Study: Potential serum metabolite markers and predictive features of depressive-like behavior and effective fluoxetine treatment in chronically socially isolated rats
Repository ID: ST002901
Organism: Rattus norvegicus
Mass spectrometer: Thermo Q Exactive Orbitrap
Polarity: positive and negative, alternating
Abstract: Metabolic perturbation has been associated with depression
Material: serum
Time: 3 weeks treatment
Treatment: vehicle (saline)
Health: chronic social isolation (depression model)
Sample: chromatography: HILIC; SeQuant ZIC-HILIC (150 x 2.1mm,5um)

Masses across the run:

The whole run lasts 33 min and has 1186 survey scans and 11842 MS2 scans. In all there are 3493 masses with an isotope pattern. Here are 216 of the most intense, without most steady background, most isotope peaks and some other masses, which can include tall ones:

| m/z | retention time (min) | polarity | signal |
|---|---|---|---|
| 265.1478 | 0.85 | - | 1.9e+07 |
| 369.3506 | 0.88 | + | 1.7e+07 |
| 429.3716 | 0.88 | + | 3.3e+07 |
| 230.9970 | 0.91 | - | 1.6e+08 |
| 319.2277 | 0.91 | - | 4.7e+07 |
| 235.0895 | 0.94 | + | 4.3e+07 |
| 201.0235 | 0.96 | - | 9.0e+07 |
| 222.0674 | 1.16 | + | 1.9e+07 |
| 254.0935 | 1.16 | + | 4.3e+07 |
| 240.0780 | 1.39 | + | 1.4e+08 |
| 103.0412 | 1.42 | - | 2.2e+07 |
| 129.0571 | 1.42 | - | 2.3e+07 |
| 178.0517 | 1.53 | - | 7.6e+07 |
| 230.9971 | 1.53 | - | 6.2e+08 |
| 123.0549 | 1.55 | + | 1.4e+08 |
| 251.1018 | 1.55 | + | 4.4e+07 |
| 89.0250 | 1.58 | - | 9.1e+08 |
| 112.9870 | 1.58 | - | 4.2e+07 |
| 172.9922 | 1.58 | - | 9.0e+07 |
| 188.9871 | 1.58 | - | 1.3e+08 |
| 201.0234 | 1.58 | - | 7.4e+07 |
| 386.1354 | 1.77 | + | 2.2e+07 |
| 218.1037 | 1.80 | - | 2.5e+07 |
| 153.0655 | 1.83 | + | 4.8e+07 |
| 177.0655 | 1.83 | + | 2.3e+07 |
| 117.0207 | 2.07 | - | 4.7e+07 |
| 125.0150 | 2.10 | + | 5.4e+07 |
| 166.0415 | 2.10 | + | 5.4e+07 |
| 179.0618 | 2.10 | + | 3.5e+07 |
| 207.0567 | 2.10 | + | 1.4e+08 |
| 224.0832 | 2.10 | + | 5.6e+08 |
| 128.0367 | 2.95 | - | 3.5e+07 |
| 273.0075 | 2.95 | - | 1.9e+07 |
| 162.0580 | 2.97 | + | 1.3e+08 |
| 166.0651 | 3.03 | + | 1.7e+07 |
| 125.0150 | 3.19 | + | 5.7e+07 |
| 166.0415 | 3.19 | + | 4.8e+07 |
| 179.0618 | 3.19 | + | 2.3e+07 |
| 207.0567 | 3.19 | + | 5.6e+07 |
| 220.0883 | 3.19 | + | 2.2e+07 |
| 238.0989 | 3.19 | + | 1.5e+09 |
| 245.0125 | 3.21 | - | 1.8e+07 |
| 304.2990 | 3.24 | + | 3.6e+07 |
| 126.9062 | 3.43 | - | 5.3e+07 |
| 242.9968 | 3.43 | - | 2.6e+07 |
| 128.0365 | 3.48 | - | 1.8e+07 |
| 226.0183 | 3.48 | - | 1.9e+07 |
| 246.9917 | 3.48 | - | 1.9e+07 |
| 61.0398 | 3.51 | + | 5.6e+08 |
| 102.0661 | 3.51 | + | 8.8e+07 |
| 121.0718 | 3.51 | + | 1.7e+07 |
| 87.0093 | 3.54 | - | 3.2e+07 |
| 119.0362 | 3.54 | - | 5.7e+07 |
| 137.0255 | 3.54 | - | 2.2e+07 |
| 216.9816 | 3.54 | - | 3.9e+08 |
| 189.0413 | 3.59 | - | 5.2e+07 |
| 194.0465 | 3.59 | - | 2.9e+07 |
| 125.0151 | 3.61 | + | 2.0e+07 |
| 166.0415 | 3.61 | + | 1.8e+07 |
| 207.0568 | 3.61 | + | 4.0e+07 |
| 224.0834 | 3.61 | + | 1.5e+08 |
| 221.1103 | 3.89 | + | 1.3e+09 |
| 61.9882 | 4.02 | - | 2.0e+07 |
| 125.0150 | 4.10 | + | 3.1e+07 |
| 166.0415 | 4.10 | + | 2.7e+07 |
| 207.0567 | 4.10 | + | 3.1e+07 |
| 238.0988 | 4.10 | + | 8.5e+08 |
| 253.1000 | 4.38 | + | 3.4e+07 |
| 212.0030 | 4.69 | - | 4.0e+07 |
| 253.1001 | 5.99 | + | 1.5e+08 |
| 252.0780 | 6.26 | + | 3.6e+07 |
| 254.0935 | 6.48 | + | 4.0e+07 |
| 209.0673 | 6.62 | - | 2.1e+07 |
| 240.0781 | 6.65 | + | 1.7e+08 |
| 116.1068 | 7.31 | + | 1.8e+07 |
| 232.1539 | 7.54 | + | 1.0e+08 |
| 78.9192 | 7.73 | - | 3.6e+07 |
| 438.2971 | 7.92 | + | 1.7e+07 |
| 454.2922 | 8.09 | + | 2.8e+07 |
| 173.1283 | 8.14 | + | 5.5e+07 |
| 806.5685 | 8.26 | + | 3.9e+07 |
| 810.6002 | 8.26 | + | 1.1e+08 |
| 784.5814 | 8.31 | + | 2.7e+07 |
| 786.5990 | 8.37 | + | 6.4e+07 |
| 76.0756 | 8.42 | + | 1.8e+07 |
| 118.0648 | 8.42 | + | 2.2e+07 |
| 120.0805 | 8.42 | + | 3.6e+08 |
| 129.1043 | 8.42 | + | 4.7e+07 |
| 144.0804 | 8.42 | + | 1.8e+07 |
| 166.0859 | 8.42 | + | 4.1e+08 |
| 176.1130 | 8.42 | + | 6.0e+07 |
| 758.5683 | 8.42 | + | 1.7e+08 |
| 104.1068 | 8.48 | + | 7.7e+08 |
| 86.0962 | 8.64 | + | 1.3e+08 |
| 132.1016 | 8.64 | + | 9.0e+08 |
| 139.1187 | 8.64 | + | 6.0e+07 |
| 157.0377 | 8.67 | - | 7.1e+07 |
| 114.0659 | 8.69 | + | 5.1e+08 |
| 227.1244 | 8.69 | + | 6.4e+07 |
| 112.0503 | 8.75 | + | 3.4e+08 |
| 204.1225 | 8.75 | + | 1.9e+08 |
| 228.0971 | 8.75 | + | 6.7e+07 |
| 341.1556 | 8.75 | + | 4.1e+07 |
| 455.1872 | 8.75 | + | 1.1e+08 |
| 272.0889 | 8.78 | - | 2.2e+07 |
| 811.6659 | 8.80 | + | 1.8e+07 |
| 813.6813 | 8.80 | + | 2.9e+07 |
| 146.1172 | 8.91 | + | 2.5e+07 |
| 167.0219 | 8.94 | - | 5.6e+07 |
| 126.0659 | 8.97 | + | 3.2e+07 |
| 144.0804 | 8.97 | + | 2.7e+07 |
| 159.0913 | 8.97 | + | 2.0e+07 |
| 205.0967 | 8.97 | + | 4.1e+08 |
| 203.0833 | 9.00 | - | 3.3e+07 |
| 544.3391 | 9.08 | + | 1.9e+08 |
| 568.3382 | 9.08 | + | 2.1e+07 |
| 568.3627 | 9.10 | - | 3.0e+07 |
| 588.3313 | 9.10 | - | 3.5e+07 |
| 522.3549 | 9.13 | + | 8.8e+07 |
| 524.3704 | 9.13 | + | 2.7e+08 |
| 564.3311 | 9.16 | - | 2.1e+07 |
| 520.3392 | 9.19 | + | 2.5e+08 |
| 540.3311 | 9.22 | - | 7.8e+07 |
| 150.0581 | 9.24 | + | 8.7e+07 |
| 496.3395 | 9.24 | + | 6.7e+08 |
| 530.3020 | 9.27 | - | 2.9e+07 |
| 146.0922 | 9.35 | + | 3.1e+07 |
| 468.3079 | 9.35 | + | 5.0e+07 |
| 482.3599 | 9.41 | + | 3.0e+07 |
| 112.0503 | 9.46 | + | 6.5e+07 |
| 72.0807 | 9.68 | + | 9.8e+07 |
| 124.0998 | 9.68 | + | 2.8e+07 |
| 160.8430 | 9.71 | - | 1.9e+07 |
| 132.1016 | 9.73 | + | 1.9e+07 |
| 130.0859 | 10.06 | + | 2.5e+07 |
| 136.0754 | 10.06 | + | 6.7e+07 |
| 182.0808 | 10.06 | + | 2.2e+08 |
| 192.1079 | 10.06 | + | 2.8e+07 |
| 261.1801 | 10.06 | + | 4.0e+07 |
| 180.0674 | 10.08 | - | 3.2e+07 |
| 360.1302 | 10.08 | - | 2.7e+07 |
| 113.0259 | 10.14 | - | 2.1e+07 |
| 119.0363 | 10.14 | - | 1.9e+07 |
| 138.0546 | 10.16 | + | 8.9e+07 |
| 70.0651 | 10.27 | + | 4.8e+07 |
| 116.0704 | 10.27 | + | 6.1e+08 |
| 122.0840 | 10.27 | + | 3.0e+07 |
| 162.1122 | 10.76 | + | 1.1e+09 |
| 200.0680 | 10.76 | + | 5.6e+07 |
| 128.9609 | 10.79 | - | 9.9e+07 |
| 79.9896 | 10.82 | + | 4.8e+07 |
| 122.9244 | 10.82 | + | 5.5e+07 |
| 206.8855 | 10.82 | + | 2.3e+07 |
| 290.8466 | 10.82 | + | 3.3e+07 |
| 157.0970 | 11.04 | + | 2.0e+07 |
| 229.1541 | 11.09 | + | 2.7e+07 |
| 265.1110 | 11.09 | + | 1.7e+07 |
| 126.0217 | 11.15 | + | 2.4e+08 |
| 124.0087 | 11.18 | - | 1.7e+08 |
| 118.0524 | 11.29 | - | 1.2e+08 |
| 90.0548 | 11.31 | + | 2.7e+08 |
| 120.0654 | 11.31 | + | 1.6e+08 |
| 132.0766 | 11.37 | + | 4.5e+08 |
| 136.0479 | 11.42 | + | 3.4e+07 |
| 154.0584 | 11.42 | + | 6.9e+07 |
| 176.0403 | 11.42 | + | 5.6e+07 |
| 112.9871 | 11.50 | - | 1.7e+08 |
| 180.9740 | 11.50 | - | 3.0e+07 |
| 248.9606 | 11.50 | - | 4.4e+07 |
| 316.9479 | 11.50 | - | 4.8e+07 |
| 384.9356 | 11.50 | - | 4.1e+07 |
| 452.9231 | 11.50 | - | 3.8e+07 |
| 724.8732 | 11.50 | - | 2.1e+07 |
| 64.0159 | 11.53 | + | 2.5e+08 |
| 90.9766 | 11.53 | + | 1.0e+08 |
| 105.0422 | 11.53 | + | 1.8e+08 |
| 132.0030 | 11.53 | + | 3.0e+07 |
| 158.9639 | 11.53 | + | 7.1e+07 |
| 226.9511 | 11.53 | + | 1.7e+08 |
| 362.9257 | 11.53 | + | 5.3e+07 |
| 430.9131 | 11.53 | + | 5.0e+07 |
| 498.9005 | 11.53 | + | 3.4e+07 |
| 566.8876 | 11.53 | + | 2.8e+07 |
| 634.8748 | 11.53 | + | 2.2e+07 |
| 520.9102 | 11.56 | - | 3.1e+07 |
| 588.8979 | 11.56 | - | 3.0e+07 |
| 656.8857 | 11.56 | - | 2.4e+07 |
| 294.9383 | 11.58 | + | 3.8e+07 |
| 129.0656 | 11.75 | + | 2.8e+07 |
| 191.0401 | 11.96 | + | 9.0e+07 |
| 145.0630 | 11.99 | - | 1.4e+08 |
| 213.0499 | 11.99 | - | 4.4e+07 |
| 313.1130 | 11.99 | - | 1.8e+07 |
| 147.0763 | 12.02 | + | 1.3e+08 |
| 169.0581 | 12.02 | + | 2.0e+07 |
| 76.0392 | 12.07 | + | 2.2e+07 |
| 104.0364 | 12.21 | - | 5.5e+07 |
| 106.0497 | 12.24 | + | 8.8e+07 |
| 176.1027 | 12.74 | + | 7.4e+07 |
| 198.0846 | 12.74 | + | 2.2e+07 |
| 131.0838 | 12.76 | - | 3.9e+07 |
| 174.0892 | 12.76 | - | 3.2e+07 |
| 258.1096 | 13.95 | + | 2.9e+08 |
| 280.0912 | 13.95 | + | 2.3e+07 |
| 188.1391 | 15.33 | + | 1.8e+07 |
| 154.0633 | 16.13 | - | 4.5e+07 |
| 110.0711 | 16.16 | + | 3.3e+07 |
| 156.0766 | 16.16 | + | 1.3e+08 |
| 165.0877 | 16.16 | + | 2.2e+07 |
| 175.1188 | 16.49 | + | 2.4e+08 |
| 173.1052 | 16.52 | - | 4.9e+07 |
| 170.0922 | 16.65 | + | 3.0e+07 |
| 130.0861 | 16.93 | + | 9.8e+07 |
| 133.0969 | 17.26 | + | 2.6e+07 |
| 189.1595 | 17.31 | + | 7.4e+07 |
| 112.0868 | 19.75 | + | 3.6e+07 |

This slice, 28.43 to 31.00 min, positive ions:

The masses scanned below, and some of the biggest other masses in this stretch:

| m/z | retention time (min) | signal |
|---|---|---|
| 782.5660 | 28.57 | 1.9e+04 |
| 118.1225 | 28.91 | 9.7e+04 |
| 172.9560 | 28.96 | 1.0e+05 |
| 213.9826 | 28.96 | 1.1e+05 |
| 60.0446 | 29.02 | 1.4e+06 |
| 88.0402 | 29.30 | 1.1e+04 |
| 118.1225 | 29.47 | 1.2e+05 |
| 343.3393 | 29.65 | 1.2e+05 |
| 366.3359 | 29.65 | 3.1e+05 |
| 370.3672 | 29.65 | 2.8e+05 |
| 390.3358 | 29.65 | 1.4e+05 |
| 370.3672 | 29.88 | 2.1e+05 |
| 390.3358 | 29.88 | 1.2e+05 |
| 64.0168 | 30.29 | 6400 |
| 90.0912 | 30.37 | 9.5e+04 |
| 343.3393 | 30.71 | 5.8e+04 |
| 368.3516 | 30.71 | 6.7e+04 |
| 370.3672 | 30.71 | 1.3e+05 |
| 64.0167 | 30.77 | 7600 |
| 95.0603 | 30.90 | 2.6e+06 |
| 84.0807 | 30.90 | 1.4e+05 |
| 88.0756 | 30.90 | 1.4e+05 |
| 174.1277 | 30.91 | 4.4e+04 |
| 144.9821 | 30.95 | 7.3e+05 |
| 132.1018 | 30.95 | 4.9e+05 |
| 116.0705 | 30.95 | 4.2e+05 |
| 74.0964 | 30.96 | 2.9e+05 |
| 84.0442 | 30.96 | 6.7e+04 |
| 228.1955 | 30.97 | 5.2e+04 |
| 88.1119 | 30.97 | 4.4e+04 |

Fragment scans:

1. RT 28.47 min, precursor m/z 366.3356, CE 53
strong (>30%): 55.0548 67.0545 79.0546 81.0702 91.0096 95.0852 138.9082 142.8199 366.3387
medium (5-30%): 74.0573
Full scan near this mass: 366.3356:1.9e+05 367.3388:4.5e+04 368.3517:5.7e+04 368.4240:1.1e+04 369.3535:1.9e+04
The ion is C23H44NO2+. (p = 0.99)

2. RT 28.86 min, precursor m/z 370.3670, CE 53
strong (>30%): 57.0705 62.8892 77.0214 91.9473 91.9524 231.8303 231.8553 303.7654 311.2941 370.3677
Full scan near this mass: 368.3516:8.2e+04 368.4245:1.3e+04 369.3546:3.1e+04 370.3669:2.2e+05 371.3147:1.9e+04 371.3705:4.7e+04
Mass differences fit C3H9N to 311.2941. Ion formula probably C23H48NO2+. Some main peaks are unassigned, so the spectrum may be mixed.

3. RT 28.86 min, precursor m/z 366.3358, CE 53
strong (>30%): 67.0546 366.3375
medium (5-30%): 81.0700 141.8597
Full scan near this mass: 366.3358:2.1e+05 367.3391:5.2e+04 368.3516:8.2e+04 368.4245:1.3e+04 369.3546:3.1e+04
The ion is C23H44NO2+. (p = 0.96)

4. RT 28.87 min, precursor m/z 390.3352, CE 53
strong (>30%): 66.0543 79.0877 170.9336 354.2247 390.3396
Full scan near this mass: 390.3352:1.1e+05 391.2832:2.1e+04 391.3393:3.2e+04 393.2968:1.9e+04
Ion formula probably C25H44NO2+. This scan alone may not settle the call. Some main peaks are unassigned, so the spectrum may be mixed.

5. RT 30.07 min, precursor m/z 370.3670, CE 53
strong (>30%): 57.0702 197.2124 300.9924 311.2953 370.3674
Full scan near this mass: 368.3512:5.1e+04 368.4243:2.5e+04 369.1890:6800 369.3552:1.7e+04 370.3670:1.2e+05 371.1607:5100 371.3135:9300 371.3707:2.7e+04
The ion is C23H48NO2+. (p = 0.93)

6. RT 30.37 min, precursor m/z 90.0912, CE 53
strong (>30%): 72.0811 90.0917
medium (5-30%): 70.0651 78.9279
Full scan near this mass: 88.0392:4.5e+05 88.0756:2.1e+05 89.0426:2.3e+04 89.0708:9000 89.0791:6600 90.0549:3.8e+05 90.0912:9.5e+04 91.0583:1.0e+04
Likely formula C4H11NO ([M+H]+, ion C4H12NO+). (p = 0.93).
Possible structures for C4H11NO [M+H]+ (probability):
  Dimethylethanolamine, CN(C)CCO: 41%
  2-(ethylamino)ethanol, CCNCCO: 8%
  propan-2-yloxymethanamine, CC(C)OCN: 4%
  not listed: 47%

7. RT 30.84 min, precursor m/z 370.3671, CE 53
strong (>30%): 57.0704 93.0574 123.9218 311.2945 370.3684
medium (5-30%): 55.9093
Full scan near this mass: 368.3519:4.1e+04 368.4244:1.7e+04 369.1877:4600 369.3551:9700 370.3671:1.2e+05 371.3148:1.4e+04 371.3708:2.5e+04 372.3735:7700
The ion is C23H48NO2+. (p = 0.91)

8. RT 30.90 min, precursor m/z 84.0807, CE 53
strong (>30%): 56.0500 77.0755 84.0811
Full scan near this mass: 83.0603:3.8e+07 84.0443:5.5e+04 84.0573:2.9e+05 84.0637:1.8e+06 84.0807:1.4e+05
Mass differences fit C2H4 to 56.0500. The ion is C5H10N+. This scan alone may not settle the call. (p = 0.98) The spectrum may be mixed.
Possible structures for C5H9N [M+H]+ (probability):
  Pentanenitrile, CCCCC#N: 13%
  2-Methylbutyronitrile, CCC(C)C#N: 6%
  not listed: 81%

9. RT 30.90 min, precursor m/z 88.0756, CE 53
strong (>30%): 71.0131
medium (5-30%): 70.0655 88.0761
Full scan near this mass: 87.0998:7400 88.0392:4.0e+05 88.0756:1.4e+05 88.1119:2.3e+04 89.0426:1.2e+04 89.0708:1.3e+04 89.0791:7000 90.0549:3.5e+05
The ion is C4H10NO+. This scan alone may not settle the call. Some main peaks are unassigned, so the spectrum may be mixed. The spectrum may be mixed.

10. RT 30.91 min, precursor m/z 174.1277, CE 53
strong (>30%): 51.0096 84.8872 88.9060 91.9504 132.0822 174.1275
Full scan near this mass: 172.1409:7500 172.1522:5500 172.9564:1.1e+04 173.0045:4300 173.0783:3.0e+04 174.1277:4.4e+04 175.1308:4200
Mass differences fit C3H6 to 132.0822. The ion is C12H16N+. This scan alone may not settle the call. Some main peaks are unassigned, so the spectrum may be mixed.

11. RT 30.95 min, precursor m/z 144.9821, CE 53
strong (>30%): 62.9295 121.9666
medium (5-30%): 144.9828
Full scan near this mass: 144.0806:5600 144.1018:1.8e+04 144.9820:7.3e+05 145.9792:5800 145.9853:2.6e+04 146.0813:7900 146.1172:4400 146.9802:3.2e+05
Likely inorganic or metal-containing ion. (p = 0.80)

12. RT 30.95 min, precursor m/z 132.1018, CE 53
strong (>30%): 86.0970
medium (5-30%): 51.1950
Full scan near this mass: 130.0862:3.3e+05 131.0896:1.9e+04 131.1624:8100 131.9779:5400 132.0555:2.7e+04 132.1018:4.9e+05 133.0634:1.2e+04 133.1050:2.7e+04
Mass differences fit CH2O2 to 86.0970. Likely formula C6H13NO2 ([M+H]+, ion C6H14NO2+). (p = 0.71). Class: Carboxylic acids and derivatives. This scan alone may not settle the call.
Possible structures for C6H13NO2 [M+H]+ (probability):
  Isoleucine, CCC(C)C(N)C(=O)O: 25%
  Leucine, CC(C)CC(N)C(=O)O: 5%
  not listed: 70%

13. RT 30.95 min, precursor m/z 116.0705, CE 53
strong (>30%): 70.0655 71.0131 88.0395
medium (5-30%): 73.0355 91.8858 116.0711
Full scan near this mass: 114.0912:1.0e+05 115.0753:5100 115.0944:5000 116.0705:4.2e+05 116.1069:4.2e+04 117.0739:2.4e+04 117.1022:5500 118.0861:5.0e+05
Mass differences fit C2H4 to 88.0395, C2H7N to 71.0131, CH2O2 to 70.0655. [M+H]+ of C5H9NO2; best candidate, uncertain: Proline, O=C(O)C1CCCN1. (p = 0.59). Class: Carboxylic acids and derivatives.
Possible structures for C5H9NO2 [M+H]+ (probability):
  Proline, O=C(O)C1CCCN1: 59%
  not listed: 41%

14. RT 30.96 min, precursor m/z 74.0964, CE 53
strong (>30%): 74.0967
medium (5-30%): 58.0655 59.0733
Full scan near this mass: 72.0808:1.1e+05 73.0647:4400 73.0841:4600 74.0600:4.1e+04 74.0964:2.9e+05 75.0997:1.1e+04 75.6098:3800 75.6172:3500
The ion is C4H12N+. (p = 1.00) Class: Organonitrogen compounds.

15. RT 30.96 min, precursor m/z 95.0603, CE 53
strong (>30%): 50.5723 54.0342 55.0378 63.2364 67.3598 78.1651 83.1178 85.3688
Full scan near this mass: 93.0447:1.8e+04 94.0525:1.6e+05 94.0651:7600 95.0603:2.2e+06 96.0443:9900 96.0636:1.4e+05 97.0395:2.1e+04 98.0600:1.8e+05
Ion formula probably C5H7N2+. Some main peaks are unassigned, so the spectrum may be mixed.

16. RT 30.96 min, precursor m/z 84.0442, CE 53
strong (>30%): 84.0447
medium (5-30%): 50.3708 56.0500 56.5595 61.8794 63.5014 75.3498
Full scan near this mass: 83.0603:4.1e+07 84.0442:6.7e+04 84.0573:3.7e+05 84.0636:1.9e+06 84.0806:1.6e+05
Mass differences fit CO to 56.0500. The ion is C4H6NO+. This scan alone may not settle the call. The spectrum may be mixed.

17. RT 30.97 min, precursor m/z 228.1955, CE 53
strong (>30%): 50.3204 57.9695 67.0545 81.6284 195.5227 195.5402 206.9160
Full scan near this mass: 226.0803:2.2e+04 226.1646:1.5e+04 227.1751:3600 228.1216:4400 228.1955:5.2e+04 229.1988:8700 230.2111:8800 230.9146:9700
The ion is C13H26NO2+. Some main peaks are unassigned, so the spectrum may be mixed.

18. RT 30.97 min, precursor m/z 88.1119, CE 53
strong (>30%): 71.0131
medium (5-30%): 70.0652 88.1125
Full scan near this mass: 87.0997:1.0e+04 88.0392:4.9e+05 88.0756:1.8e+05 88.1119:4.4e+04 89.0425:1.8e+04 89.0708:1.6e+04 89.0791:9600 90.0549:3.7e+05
Ion formula probably C5H14N+. Some main peaks are unassigned, so the spectrum may be mixed. The spectrum may be mixed.

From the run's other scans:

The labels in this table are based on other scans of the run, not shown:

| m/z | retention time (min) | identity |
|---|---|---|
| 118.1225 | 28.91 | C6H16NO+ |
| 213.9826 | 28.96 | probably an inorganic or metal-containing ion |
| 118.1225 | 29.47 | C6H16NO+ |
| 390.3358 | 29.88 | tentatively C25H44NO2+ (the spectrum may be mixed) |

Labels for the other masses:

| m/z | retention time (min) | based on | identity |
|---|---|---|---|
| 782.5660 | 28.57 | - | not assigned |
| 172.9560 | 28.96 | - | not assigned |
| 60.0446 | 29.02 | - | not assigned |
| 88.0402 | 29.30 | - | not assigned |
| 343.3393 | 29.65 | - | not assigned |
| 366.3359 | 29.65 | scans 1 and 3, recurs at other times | C23H44NO2+ (perhaps background, or a peak's tail) |
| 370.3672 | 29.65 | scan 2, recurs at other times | tentatively C23H48NO2+ (the spectrum may be mixed) (perhaps background, or a peak's tail) |
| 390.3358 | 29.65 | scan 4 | tentatively C25H44NO2+ (the spectrum may be mixed) |
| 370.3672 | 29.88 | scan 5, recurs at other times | C23H48NO2+ (perhaps background, or a peak's tail) |
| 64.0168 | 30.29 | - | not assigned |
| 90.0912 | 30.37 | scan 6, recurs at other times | probably C4H11NO [M+H]+ (perhaps background, or a peak's tail) |
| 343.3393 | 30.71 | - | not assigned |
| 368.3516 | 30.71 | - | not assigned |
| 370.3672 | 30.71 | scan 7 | C23H48NO2+ |
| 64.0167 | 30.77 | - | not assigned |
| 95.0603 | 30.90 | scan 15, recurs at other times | tentatively C5H7N2+ (the spectrum may be mixed) (perhaps background, or a peak's tail) |
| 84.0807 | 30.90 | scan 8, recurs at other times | probably C5H10N+ (the spectrum may be mixed) (perhaps background, or a peak's tail) |
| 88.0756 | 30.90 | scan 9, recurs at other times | probably C4H10NO+ (the spectrum may be mixed) (perhaps background, or a peak's tail) |
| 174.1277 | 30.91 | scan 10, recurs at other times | probably C12H16N+ (the spectrum may be mixed) (perhaps background, or a peak's tail) |
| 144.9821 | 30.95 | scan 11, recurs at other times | probably an inorganic or metal-containing ion (perhaps background, or a peak's tail) |
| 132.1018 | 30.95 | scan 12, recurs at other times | probably C6H13NO2 [M+H]+ (perhaps background, or a peak's tail) |
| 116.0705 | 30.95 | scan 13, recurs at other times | tentatively Proline, C5H9NO2 [M+H]+ (perhaps background, or a peak's tail) |
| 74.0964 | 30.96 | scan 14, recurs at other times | C4H12N+ (perhaps background, or a peak's tail) |
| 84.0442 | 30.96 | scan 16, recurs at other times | probably C4H6NO+ (the spectrum may be mixed) (perhaps background, or a peak's tail) |
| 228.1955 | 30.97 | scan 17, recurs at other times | probably C13H26NO2+ (the spectrum may be mixed) (perhaps background, or a peak's tail) |
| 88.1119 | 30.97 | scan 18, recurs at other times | tentatively C5H14N+ (the spectrum may be mixed) (perhaps background, or a peak's tail) |